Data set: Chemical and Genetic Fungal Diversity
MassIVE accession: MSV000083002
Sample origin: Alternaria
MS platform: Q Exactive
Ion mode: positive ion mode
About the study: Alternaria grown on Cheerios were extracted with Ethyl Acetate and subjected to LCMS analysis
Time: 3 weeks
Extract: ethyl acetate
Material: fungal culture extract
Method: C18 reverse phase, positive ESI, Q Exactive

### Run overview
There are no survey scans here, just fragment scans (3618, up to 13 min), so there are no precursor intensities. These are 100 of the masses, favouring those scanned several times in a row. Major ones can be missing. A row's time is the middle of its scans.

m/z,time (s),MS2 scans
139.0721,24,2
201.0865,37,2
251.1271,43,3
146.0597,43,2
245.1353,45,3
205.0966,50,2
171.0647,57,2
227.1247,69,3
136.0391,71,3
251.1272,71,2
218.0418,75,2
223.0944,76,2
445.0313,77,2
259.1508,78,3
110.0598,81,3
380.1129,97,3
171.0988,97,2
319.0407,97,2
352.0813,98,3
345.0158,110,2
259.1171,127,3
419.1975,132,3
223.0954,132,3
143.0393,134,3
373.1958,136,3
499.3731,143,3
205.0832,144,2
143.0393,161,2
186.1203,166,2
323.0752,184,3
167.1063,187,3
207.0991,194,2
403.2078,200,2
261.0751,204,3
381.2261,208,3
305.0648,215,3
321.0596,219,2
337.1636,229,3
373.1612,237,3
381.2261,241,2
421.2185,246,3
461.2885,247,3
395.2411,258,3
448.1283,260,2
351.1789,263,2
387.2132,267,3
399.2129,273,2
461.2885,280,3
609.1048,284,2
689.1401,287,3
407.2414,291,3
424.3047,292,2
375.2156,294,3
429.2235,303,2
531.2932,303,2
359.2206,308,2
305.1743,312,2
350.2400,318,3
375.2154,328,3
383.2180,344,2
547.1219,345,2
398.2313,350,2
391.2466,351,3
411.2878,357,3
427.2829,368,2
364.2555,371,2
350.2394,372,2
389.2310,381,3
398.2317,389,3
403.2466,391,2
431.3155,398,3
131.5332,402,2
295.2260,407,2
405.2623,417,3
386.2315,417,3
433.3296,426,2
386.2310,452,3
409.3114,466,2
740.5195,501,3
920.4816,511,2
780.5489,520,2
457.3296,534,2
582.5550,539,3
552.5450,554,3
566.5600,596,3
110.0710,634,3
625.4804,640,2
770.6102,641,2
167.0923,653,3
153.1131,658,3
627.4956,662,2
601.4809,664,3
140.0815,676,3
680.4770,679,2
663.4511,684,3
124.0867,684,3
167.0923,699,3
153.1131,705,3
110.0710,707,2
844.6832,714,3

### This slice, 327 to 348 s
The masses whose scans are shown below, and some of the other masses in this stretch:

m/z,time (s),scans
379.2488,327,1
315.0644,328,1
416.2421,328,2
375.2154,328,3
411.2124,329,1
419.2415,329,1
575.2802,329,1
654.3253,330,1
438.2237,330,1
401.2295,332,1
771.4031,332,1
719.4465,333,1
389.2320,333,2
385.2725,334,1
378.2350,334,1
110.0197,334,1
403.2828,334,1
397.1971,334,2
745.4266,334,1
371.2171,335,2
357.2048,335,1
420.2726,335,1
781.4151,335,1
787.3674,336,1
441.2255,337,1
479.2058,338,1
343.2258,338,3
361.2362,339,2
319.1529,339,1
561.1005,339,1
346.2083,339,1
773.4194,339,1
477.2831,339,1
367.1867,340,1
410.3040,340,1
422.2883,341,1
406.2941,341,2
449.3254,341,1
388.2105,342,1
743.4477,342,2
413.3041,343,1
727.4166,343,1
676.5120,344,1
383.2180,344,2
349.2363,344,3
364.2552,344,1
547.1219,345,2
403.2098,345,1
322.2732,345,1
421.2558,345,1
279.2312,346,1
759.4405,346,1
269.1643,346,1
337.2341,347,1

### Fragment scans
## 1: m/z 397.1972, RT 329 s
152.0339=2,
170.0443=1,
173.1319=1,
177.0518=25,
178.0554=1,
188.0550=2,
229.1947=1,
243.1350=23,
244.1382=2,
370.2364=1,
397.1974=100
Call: C22H30NaO5+; most likely C22H30O5 as [M+Na]+. No structure assigned.
Fragment ions: 397.1974 C22H30NaO5+ precursor | 243.1350 C14H20NaO2+ | 229.1947 C17H25+ | 177.0518 C8H10NaO3+ | 173.1319 C13H17+

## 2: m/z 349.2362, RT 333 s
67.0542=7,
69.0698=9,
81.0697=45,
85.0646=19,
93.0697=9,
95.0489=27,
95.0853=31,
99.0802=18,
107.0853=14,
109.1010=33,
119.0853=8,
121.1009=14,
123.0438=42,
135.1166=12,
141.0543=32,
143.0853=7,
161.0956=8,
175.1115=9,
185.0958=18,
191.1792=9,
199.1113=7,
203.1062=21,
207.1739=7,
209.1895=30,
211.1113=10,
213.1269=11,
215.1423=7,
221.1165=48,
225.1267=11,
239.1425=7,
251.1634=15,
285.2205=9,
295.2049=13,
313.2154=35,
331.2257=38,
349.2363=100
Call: Composition C21H33O4+; not identified further.
Fragment ions: 349.2363 C21H33O4+ precursor | 331.2257 C21H31O3+ | 313.2154 C21H29O2+ | 295.2049 C21H27O+ | 285.2205 C20H29O+ | 251.1634 C15H23O3+ | 221.1165 C13H17O3+ | 215.1423 C15H19O+ | 209.1895 C14H25O+ | 207.1739 C14H23O+ | 203.1062 C13H15O2+ | 191.1792 C14H23+ | 185.0958 C13H13O+ | 175.1115 C12H15O+ | 161.0956 C11H13O+ | 143.0853 C11H11+ | 141.0543 C7H9O3+ | 135.1166 C10H15+ | 123.0438 C7H7O2+ | 119.0853 C9H11+ | 109.1010 C8H13+ | 107.0853 C8H11+ | 99.0802 C6H11O+ | 95.0853 C7H11+ | 95.0489 C6H7O+ | 93.0697 C7H9+ | 85.0646 C5H9O+ | 81.0697 C6H9+ | 69.0698 C5H9+ | 67.0542 C5H7+

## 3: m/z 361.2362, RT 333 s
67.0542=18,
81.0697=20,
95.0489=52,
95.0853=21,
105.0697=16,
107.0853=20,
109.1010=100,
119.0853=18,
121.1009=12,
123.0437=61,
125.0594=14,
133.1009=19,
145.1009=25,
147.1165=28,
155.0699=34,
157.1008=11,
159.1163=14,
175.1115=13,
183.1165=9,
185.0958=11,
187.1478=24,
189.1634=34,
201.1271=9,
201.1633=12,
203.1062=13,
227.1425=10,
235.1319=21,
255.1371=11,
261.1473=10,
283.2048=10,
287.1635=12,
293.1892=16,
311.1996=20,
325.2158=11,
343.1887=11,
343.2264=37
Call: Composition C22H33O4+; not identified further. Class: Prenol lipids.
Fragment ions: 343.2264 C22H31O3+ | 325.2158 C22H29O2+ | 311.1996 C21H27O2+ | 293.1892 C21H25O+ | 287.1635 C18H23O3+ | 283.2048 C20H27O+ | 261.1473 C16H21O3+ | 235.1319 C14H19O3+ | 227.1425 C16H19O+ | 203.1062 C13H15O2+ | 201.1633 C15H21+ | 201.1271 C14H17O+ | 189.1634 C14H21+ | 187.1478 C14H19+ | 185.0958 C13H13O+ | 183.1165 C14H15+ | 175.1115 C12H15O+ | 159.1163 C12H15+ | 157.1008 C12H13+ | 155.0699 C8H11O3+ | 147.1165 C11H15+ | 145.1009 C11H13+ | 133.1009 C10H13+ | 125.0594 C7H9O2+ | 123.0437 C7H7O2+ | 119.0853 C9H11+ | 109.1010 C8H13+ | 107.0853 C8H11+ | 105.0697 C8H9+ | 95.0853 C7H11+ | 95.0489 C6H7O+ | 81.0697 C6H9+ | 67.0542 C5H7+

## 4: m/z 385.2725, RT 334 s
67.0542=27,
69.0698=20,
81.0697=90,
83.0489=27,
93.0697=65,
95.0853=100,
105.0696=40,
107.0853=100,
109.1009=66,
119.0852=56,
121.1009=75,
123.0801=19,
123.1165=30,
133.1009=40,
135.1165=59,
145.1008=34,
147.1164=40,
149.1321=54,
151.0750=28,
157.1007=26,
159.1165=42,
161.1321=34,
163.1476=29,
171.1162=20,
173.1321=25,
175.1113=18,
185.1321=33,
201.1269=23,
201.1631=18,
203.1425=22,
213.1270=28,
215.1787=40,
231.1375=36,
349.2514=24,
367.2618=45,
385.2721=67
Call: Composition C25H37O3+; not identified further.
Fragment ions: 385.2721 C25H37O3+ precursor | 367.2618 C25H35O2+ | 349.2514 C25H33O+ | 231.1375 C15H19O2+ | 215.1787 C16H23+ | 213.1270 C15H17O+ | 203.1425 C14H19O+ | 201.1631 C15H21+ | 201.1269 C14H17O+ | 185.1321 C14H17+ | 175.1113 C12H15O+ | 173.1321 C13H17+ | 171.1162 C13H15+ | 163.1476 C12H19+ | 161.1321 C12H17+ | 159.1165 C12H15+ | 157.1007 C12H13+ | 151.0750 C9H11O2+ | 149.1321 C11H17+ | 147.1164 C11H15+ | 145.1008 C11H13+ | 135.1165 C10H15+ | 133.1009 C10H13+ | 123.1165 C9H15+ | 123.0801 C8H11O+ | 119.0852 C9H11+ | 109.1009 C8H13+ | 107.0853 C8H11+ | 105.0696 C8H9+ | 95.0853 C7H11+ | 93.0697 C7H9+ | 83.0489 C5H7O+ | 81.0697 C6H9+ | 69.0698 C5H9+ | 67.0542 C5H7+

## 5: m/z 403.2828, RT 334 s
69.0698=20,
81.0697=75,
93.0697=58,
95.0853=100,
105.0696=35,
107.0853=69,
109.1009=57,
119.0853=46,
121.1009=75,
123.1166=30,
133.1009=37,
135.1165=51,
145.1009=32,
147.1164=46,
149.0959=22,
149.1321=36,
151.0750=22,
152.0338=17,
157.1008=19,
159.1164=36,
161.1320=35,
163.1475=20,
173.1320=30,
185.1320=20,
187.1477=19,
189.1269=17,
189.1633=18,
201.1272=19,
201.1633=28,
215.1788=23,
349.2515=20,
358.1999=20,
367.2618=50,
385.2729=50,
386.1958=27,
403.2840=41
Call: [M+H]+ of C25H38O4; best candidate, uncertain: terpestacin, CC1=CCC2(C)C(=O)C(O)=C(C(C)CO)C2CC=C(C)C(O)CCC(C)=CCC1.
Fragment ions: 403.2840 C25H39O4+ precursor | 385.2729 C25H37O3+ | 367.2618 C25H35O2+ | 349.2515 C25H33O+ | 215.1788 C16H23+ | 201.1633 C15H21+ | 201.1272 C14H17O+ | 189.1633 C14H21+ | 189.1269 C13H17O+ | 187.1477 C14H19+ | 185.1320 C14H17+ | 173.1320 C13H17+ | 163.1475 C12H19+ | 161.1320 C12H17+ | 159.1164 C12H15+ | 157.1008 C12H13+ | 151.0750 C9H11O2+ | 149.1321 C11H17+ | 149.0959 C10H13O+ | 147.1164 C11H15+ | 145.1009 C11H13+ | 135.1165 C10H15+ | 133.1009 C10H13+ | 123.1166 C9H15+ | 119.0853 C9H11+ | 109.1009 C8H13+ | 107.0853 C8H11+ | 105.0696 C8H9+ | 95.0853 C7H11+ | 93.0697 C7H9+ | 81.0697 C6H9+ | 69.0698 C5H9+
Chance of each structure for C25H38O4 [M+H]+: terpestacin, CC1=CCC2(C)C(=O)C(O)=C(C(C)CO)C2CC=C(C)C(O)CCC(C)=CCC1 (51%) | none of these (49%)

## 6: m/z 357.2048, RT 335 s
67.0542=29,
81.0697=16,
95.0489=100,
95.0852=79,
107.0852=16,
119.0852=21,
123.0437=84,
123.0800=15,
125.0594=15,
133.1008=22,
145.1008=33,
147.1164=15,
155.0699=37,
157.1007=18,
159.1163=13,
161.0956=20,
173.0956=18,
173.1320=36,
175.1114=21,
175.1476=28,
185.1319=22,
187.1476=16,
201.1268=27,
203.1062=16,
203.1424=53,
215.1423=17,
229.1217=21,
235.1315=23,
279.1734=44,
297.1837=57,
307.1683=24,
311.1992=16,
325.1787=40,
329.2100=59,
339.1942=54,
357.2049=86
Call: Composition C22H29O4+; not identified further. Class: Prenol lipids.
Fragment ions: 357.2049 C22H29O4+ precursor | 339.1942 C22H27O3+ | 329.2100 C21H29O3+ | 325.1787 C21H25O3+ | 311.1992 C21H27O2+ | 307.1683 C21H23O2+ | 297.1837 C20H25O2+ | 279.1734 C20H23O+ | 235.1315 C14H19O3+ | 229.1217 C15H17O2+ | 215.1423 C15H19O+ | 203.1424 C14H19O+ | 203.1062 C13H15O2+ | 201.1268 C14H17O+ | 187.1476 C14H19+ | 185.1319 C14H17+ | 175.1476 C13H19+ | 175.1114 C12H15O+ | 173.1320 C13H17+ | 173.0956 C12H13O+ | 161.0956 C11H13O+ | 159.1163 C12H15+ | 157.1007 C12H13+ | 155.0699 C8H11O3+ | 147.1164 C11H15+ | 145.1008 C11H13+ | 133.1008 C10H13+ | 125.0594 C7H9O2+ | 123.0800 C8H11O+ | 123.0437 C7H7O2+ | 119.0852 C9H11+ | 107.0852 C8H11+ | 95.0852 C7H11+ | 95.0489 C6H7O+ | 81.0697 C6H9+ | 67.0542 C5H7+

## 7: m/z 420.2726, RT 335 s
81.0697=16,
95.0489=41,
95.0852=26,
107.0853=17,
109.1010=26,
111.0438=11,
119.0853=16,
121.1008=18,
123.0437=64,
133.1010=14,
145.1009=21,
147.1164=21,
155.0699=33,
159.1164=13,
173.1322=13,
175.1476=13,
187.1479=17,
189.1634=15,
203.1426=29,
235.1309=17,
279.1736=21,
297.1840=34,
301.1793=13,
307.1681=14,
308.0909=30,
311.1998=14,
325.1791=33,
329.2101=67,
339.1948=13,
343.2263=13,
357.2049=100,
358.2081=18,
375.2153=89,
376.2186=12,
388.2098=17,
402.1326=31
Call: C24H38NO5+; most likely C24H34O5 as [M+NH4]+. No structure assigned.
Fragment ions: 375.2153 C22H31O5+ | 357.2049 C22H29O4+ | 343.2263 C22H31O3+ | 339.1948 C22H27O3+ | 329.2101 C21H29O3+ | 325.1791 C21H25O3+ | 311.1998 C21H27O2+ | 307.1681 C21H23O2+ | 301.1793 C19H25O3+ | 203.1426 C14H19O+ | 189.1634 C14H21+ | 187.1479 C14H19+ | 175.1476 C13H19+ | 173.1322 C13H17+ | 159.1164 C12H15+ | 155.0699 C8H11O3+ | 147.1164 C11H15+ | 145.1009 C11H13+ | 133.1010 C10H13+ | 123.0437 C7H7O2+ | 119.0853 C9H11+ | 111.0438 C6H7O2+ | 109.1010 C8H13+ | 107.0853 C8H11+ | 95.0852 C7H11+ | 95.0489 C6H7O+ | 81.0697 C6H9+

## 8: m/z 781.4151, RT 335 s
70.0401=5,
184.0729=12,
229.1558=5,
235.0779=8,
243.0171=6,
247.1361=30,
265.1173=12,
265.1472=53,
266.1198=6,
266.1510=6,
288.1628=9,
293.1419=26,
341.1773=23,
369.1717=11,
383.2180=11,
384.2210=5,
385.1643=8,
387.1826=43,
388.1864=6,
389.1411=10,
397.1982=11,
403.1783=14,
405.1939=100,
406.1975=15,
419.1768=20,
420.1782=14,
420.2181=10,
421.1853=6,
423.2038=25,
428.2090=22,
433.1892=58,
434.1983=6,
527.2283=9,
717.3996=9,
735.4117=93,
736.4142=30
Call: Precursor loses CH2O2 to 735.4117. Fragments with one fitting formula: 70.0401 C2H4N3+. No confident formula. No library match.

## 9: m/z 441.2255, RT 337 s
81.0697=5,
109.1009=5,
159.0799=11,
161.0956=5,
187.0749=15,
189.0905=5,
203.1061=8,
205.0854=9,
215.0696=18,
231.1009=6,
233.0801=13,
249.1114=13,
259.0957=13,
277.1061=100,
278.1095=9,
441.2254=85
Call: Composition C26H33O6+; not identified further.
Fragment ions: 441.2254 C26H33O6+ precursor | 277.1061 C15H17O5+ | 259.0957 C15H15O4+ | 249.1114 C14H17O4+ | 233.0801 C13H13O4+ | 231.1009 C14H15O3+ | 215.0696 C13H11O3+ | 205.0854 C12H13O3+ | 203.1061 C13H15O2+ | 189.0905 C12H13O2+ | 187.0749 C12H11O2+ | 161.0956 C11H13O+ | 159.0799 C11H11O+ | 109.1009 C8H13+ | 81.0697 C6H9+

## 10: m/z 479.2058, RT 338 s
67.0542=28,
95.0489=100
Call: [M+H-H2O]+, C28H32O8, CC=CC=CC(=O)C1C(C2(C)OC(=O)C(C)=C2O)C2C(=C(O)C=CC=CC)C(=O)C1(C)C(=O)C2(C)O, bisorbibutenolide [level 2].
Fragment ions: 95.0489 C6H7O+ (piece *C(=O)C=CC=CC) | 67.0542 C5H7+ (piece *C=CC=CC)

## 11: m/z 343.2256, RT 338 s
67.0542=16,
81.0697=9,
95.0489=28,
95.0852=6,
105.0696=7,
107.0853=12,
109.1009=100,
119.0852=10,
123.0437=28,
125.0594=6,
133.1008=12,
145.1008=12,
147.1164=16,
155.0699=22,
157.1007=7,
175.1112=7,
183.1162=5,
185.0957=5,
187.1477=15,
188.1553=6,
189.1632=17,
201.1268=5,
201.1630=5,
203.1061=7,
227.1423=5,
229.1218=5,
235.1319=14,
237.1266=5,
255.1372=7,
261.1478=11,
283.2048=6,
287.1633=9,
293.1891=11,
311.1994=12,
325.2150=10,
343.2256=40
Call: Composition C22H31O3+; not identified further.
Fragment ions: 343.2256 C22H31O3+ precursor | 325.2150 C22H29O2+ | 311.1994 C21H27O2+ | 293.1891 C21H25O+ | 287.1633 C18H23O3+ | 283.2048 C20H27O+ | 261.1478 C16H21O3+ | 255.1372 C17H19O2+ | 235.1319 C14H19O3+ | 229.1218 C15H17O2+ | 227.1423 C16H19O+ | 203.1061 C13H15O2+ | 201.1630 C15H21+ | 201.1268 C14H17O+ | 189.1632 C14H21+ | 187.1477 C14H19+ | 185.0957 C13H13O+ | 183.1162 C14H15+ | 175.1112 C12H15O+ | 157.1007 C12H13+ | 155.0699 C8H11O3+ | 147.1164 C11H15+ | 145.1008 C11H13+ | 133.1008 C10H13+ | 125.0594 C7H9O2+ | 123.0437 C7H7O2+ | 119.0852 C9H11+ | 109.1009 C8H13+ | 107.0853 C8H11+ | 105.0696 C8H9+ | 95.0852 C7H11+ | 95.0489 C6H7O+ | 81.0697 C6H9+ | 67.0542 C5H7+

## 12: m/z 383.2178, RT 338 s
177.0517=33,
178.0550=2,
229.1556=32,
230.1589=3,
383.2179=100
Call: C22H32NaO4+; most likely C22H32O4 as [M+Na]+. No structure assigned.
Fragment ions: 383.2179 C22H32NaO4+ precursor | 229.1556 C14H22NaO+ | 177.0517 C8H10NaO3+

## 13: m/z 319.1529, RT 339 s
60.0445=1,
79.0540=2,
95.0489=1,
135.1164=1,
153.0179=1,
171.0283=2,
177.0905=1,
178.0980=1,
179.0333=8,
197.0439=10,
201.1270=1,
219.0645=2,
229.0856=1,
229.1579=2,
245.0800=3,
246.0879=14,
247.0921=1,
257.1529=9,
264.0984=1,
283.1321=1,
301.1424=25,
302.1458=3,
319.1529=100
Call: Composition C18H23O5+; not identified further.
Fragment ions: 319.1529 C18H23O5+ precursor | 301.1424 C18H21O4+ | 283.1321 C18H19O3+ | 257.1529 C17H21O2+ | 246.0879 C14H14O4+• | 245.0800 C14H13O4+ | 229.1579 C16H21O+ | 229.0856 C14H13O3+ | 219.0645 C12H11O4+ | 201.1270 C14H17O+ | 197.0439 C9H9O5+ | 179.0333 C9H7O4+ | 177.0905 C11H13O2+ | 171.0283 C7H7O5+ | 153.0179 C7H5O4+ | 135.1164 C10H15+ | 95.0489 C6H7O+ | 79.0540 C6H7+

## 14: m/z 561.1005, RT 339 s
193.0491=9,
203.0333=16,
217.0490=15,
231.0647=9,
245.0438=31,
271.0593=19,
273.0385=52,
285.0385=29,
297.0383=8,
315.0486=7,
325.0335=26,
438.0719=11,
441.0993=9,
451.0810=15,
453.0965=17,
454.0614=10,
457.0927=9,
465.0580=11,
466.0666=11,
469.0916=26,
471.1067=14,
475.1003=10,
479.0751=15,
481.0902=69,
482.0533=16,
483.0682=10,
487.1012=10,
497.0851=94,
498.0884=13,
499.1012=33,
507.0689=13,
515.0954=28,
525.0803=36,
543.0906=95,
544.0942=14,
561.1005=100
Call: C29H21O12+; most likely C29H20O12 as [M+H]+. No structure assigned.
Fragment ions: 561.1005 C29H21O12+ precursor | 543.0906 C29H19O11+ | 525.0803 C29H17O10+ | 515.0954 C28H19O10+ | 507.0689 C29H15O9+ | 499.1012 C28H19O9+ | 497.0851 C28H17O9+ | 487.1012 C27H19O9+ | 481.0902 C28H17O8+ | 479.0751 C28H15O8+ | 475.1003 C26H19O9+ | 471.1067 C27H19O8+ | 469.0916 C27H17O8+ | 466.0666 C27H14O8+• | 453.0965 C27H17O7+ | 451.0810 C27H15O7+ | 438.0719 C26H14O7+• | 325.0335 C17H9O7+ | 315.0486 C16H11O7+ | 297.0383 C16H9O6+ | 285.0385 C15H9O6+ | 273.0385 C14H9O6+ | 271.0593 C15H11O5+ | 245.0438 C13H9O5+ | 231.0647 C13H11O4+ | 217.0490 C12H9O4+ | 203.0333 C11H7O4+ | 193.0491 C10H9O4+
Chance of each structure for C29H20O12 [M+H]+: Alternarlactone B, COc1cc(O)c2c(c1)C1=CC(=O)C3(O)Oc4c(O)cc5oc(=O)c6c(O)cc(OC)cc6c5c4C3C1(C)OC2=O (13%) | Verrulactone E, COc1cc(O)c2c(c1)C1=CC(=O)C3(O)c4c(OC)cc(O)c5c(=O)oc6cc(O)c(O)c(c6c45)C3C1(C)OC2=O (10%) | none of these (77%)

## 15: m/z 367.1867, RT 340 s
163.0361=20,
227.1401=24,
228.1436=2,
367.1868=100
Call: C21H28NaO4+; most likely C21H28O4 as [M+Na]+. No structure assigned.
Fragment ions: 367.1868 C21H28NaO4+ precursor | 227.1401 C14H20NaO+ | 163.0361 C7H8NaO3+
Chance of each structure for C21H28O4 [M+Na]+: CC1CC(=O)C2=C(O1)OC1(C)CCC3C(C)(C)C=CC(=O)C3(C)C1C2 (16%) | CC1CC2=C(CC3C(C)(CCC4C(C)(C)C=CC(=O)C43C)O2)C(=O)O1 (9%) | CC(C=O)=CCCC(C)C1=CCC2(C)OC3=C(CC12)C(=O)CCC3O (5%) | none of these (70%)

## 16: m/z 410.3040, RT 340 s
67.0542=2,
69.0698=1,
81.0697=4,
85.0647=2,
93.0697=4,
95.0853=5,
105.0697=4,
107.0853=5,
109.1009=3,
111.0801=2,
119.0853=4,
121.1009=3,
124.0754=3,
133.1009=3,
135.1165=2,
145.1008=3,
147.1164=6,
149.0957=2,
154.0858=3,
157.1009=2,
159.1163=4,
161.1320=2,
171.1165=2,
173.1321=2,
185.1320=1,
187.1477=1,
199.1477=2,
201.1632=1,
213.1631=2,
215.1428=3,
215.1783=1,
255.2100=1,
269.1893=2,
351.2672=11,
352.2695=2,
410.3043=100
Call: Composition C27H40NO2+; not identified further.
Fragment ions: 410.3043 C27H40NO2+ precursor | 351.2672 C25H35O+ | 269.1893 C19H25O+ | 255.2100 C19H27+ | 215.1783 C16H23+ | 215.1428 C15H19O+ | 213.1631 C16H21+ | 201.1632 C15H21+ | 199.1477 C15H19+ | 187.1477 C14H19+ | 185.1320 C14H17+ | 173.1321 C13H17+ | 171.1165 C13H15+ | 161.1320 C12H17+ | 159.1163 C12H15+ | 157.1009 C12H13+ | 154.0858 C8H12NO2+ | 149.0957 C10H13O+ | 147.1164 C11H15+ | 145.1008 C11H13+ | 135.1165 C10H15+ | 133.1009 C10H13+ | 124.0754 C7H10NO+ | 119.0853 C9H11+ | 111.0801 C7H11O+ | 109.1009 C8H13+ | 107.0853 C8H11+ | 105.0697 C8H9+ | 95.0853 C7H11+ | 93.0697 C7H9+ | 85.0647 C5H9O+ | 81.0697 C6H9+ | 69.0698 C5H9+ | 67.0542 C5H7+

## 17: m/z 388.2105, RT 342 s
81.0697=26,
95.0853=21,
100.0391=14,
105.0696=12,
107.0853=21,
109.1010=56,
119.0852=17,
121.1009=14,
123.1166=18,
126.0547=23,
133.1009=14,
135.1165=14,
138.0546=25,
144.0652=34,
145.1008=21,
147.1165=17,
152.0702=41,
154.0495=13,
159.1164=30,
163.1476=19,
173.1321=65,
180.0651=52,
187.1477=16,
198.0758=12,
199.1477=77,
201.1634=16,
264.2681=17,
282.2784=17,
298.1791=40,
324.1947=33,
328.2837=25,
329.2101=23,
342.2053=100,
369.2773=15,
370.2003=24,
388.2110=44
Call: Composition C22H30NO5+; not identified further.
Fragment ions: 388.2110 C22H30NO5+ precursor | 370.2003 C22H28NO4+ | 342.2053 C21H28NO3+ | 329.2101 C21H29O3+ | 324.1947 C21H26NO2+ | 298.1791 C19H24NO2+ | 201.1634 C15H21+ | 199.1477 C15H19+ | 198.0758 C9H12NO4+ | 187.1477 C14H19+ | 180.0651 C9H10NO3+ | 173.1321 C13H17+ | 163.1476 C12H19+ | 159.1164 C12H15+ | 154.0495 C7H8NO3+ | 152.0702 C8H10NO2+ | 147.1165 C11H15+ | 145.1008 C11H13+ | 144.0652 C6H10NO3+ | 138.0546 C7H8NO2+ | 135.1165 C10H15+ | 133.1009 C10H13+ | 126.0547 C6H8NO2+ | 123.1166 C9H15+ | 119.0852 C9H11+ | 109.1010 C8H13+ | 107.0853 C8H11+ | 105.0696 C8H9+ | 100.0391 C4H6NO2+ | 95.0853 C7H11+ | 81.0697 C6H9+

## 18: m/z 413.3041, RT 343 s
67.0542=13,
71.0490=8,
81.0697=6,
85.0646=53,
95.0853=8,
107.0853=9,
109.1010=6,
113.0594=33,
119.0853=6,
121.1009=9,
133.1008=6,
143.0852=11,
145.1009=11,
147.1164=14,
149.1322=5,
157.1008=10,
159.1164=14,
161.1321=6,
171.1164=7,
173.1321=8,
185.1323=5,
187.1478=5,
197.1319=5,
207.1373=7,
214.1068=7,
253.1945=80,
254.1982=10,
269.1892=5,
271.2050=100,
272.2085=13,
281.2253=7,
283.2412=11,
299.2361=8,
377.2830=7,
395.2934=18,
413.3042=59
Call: Composition C27H41O3+; not identified further.
Fragment ions: 413.3042 C27H41O3+ precursor | 395.2934 C27H39O2+ | 377.2830 C27H37O+ | 299.2361 C21H31O+ | 283.2412 C21H31+ | 281.2253 C21H29+ | 271.2050 C19H27O+ | 269.1892 C19H25O+ | 253.1945 C19H25+ | 207.1373 C13H19O2+ | 197.1319 C15H17+ | 187.1478 C14H19+ | 185.1323 C14H17+ | 173.1321 C13H17+ | 171.1164 C13H15+ | 161.1321 C12H17+ | 159.1164 C12H15+ | 157.1008 C12H13+ | 149.1322 C11H17+ | 147.1164 C11H15+ | 145.1009 C11H13+ | 143.0852 C11H11+ | 133.1008 C10H13+ | 119.0853 C9H11+ | 113.0594 C6H9O2+ | 109.1010 C8H13+ | 107.0853 C8H11+ | 95.0853 C7H11+ | 85.0646 C5H9O+ | 81.0697 C6H9+ | 71.0490 C4H7O+ | 67.0542 C5H7+

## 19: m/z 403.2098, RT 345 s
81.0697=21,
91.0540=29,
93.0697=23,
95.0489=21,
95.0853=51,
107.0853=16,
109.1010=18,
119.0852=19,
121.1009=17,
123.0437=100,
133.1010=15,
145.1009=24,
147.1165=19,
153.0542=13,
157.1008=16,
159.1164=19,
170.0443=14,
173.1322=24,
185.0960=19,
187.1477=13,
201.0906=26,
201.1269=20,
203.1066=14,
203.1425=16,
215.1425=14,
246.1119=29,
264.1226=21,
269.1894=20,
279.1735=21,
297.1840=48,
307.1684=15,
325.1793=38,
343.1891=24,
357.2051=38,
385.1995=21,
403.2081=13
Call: Composition C23H31O6+; not identified further.
Fragment ions: 403.2081 C23H31O6+ precursor | 385.1995 C23H29O5+ | 357.2051 C22H29O4+ | 343.1891 C21H27O4+ | 325.1793 C21H25O3+ | 307.1684 C21H23O2+ | 297.1840 C20H25O2+ | 279.1735 C20H23O+ | 269.1894 C19H25O+ | 215.1425 C15H19O+ | 203.1425 C14H19O+ | 203.1066 C13H15O2+ | 201.1269 C14H17O+ | 201.0906 C13H13O2+ | 187.1477 C14H19+ | 185.0960 C13H13O+ | 173.1322 C13H17+ | 159.1164 C12H15+ | 157.1008 C12H13+ | 153.0542 C8H9O3+ | 147.1165 C11H15+ | 145.1009 C11H13+ | 133.1010 C10H13+ | 123.0437 C7H7O2+ | 119.0852 C9H11+ | 109.1010 C8H13+ | 107.0853 C8H11+ | 95.0853 C7H11+ | 95.0489 C6H7O+ | 93.0697 C7H9+ | 91.0540 C7H7+ | 81.0697 C6H9+

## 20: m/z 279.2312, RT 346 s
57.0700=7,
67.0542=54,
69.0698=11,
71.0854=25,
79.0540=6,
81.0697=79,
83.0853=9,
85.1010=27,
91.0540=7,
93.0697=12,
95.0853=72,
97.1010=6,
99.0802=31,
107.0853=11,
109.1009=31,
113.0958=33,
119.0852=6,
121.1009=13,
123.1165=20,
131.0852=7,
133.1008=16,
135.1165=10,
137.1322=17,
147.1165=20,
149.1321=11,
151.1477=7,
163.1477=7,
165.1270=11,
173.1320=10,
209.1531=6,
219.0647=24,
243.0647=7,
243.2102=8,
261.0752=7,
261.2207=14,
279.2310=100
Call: Composition C18H31O2+; not identified further.
Fragment ions: 279.2310 C18H31O2+ precursor | 261.2207 C18H29O+ | 243.2102 C18H27+ | 209.1531 C13H21O2+ | 165.1270 C11H17O+ | 163.1477 C12H19+ | 151.1477 C11H19+ | 149.1321 C11H17+ | 147.1165 C11H15+ | 137.1322 C10H17+ | 135.1165 C10H15+ | 133.1008 C10H13+ | 131.0852 C10H11+ | 123.1165 C9H15+ | 119.0852 C9H11+ | 113.0958 C7H13O+ | 109.1009 C8H13+ | 107.0853 C8H11+ | 99.0802 C6H11O+ | 97.1010 C7H13+ | 95.0853 C7H11+ | 93.0697 C7H9+ | 91.0540 C7H7+ | 85.1010 C6H13+ | 83.0853 C6H11+ | 81.0697 C6H9+ | 79.0540 C6H7+ | 71.0854 C5H11+ | 69.0698 C5H9+ | 67.0542 C5H7+ | 57.0700 C4H9+

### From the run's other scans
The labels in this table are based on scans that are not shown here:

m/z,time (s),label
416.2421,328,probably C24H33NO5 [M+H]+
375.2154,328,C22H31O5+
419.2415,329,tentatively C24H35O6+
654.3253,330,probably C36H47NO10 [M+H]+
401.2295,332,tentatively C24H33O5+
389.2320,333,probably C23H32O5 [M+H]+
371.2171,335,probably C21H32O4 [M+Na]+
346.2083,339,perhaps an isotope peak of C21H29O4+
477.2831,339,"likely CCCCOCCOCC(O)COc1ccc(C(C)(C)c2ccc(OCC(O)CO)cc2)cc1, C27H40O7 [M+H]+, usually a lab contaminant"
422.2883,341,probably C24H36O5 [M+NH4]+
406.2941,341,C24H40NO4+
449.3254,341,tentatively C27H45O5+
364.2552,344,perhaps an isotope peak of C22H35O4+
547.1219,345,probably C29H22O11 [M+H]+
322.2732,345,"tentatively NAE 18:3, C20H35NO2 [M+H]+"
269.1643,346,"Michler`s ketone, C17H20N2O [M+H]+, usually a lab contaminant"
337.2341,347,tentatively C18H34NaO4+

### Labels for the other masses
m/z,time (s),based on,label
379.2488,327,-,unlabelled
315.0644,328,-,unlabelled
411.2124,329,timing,probably [M+Na]+ of the molecule that gives 389.2320 (C23H32O5)
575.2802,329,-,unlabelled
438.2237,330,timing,probably [M+Na]+ of the molecule that gives 416.2421 (C24H33NO5)
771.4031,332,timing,probably [2M+Na]+ of the molecule that gives 397.1971 (C22H30O5)
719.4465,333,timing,probably [2M+Na]+ of the molecule that gives 371.2171 (C21H32O4)
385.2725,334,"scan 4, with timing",probably [M+H-H2O]+ of the molecule that gives 403.2828 (tentatively terpestacin)
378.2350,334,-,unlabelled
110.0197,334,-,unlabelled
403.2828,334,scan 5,"tentatively terpestacin, C25H38O4 [M+H]+"
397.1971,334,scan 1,probably C22H30O5 [M+Na]+
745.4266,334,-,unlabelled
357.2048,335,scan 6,C22H29O4+
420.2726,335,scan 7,probably C24H34O5 [M+NH4]+
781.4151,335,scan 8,unlabelled
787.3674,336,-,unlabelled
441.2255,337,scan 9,C26H33O6+
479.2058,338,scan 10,"putatively bisorbibutenolide, C28H32O8 [M+H-H2O]+"
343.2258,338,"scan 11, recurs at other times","C22H31O3+ (perhaps background, or a peak's tail)"
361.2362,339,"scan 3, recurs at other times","C22H33O4+ (perhaps background, or a peak's tail)"
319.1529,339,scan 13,C18H23O5+
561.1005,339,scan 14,probably C29H20O12 [M+H]+
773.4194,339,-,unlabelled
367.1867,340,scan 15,probably C21H28O4 [M+Na]+
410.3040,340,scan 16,C27H40NO2+
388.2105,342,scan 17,C22H30NO5+
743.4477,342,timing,probably [2M+Na]+ of the molecule that gives 383.2180 (C22H32O4)
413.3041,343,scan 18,C27H41O3+
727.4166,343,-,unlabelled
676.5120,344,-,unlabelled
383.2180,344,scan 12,probably C22H32O4 [M+Na]+
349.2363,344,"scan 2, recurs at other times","C21H33O4+ (perhaps background, or a peak's tail)"
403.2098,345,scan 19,C23H31O6+
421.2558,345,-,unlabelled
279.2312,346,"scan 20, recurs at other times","C18H31O2+ (perhaps background, or a peak's tail)"
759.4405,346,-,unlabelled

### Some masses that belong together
- At 328 s, 2 masses probably come from one molecule, C24H33NO5: 416.2421 [M+H]+ and 438.2237 [M+Na]+.
- At 333 s, 2 masses probably come from one molecule, C23H32O5: 389.2320 [M+H]+ and 411.2124 [M+Na]+.
- At 334 s, 2 masses probably come from one molecule, tentatively terpestacin (C25H38O4): 403.2828 [M+H]+ and 385.2725 [M+H-H2O]+.
- At 334 s, 2 masses probably come from one molecule, C22H30O5: 397.1971 [M+Na]+ and 771.4031 [2M+Na]+.
- At 335 s, 2 masses probably come from one molecule, C21H32O4: 371.2171 [M+Na]+ and 719.4465 [2M+Na]+.
- At 344 s, 2 masses probably come from one molecule, C22H32O4: 383.2180 [M+Na]+ and 743.4477 [2M+Na]+.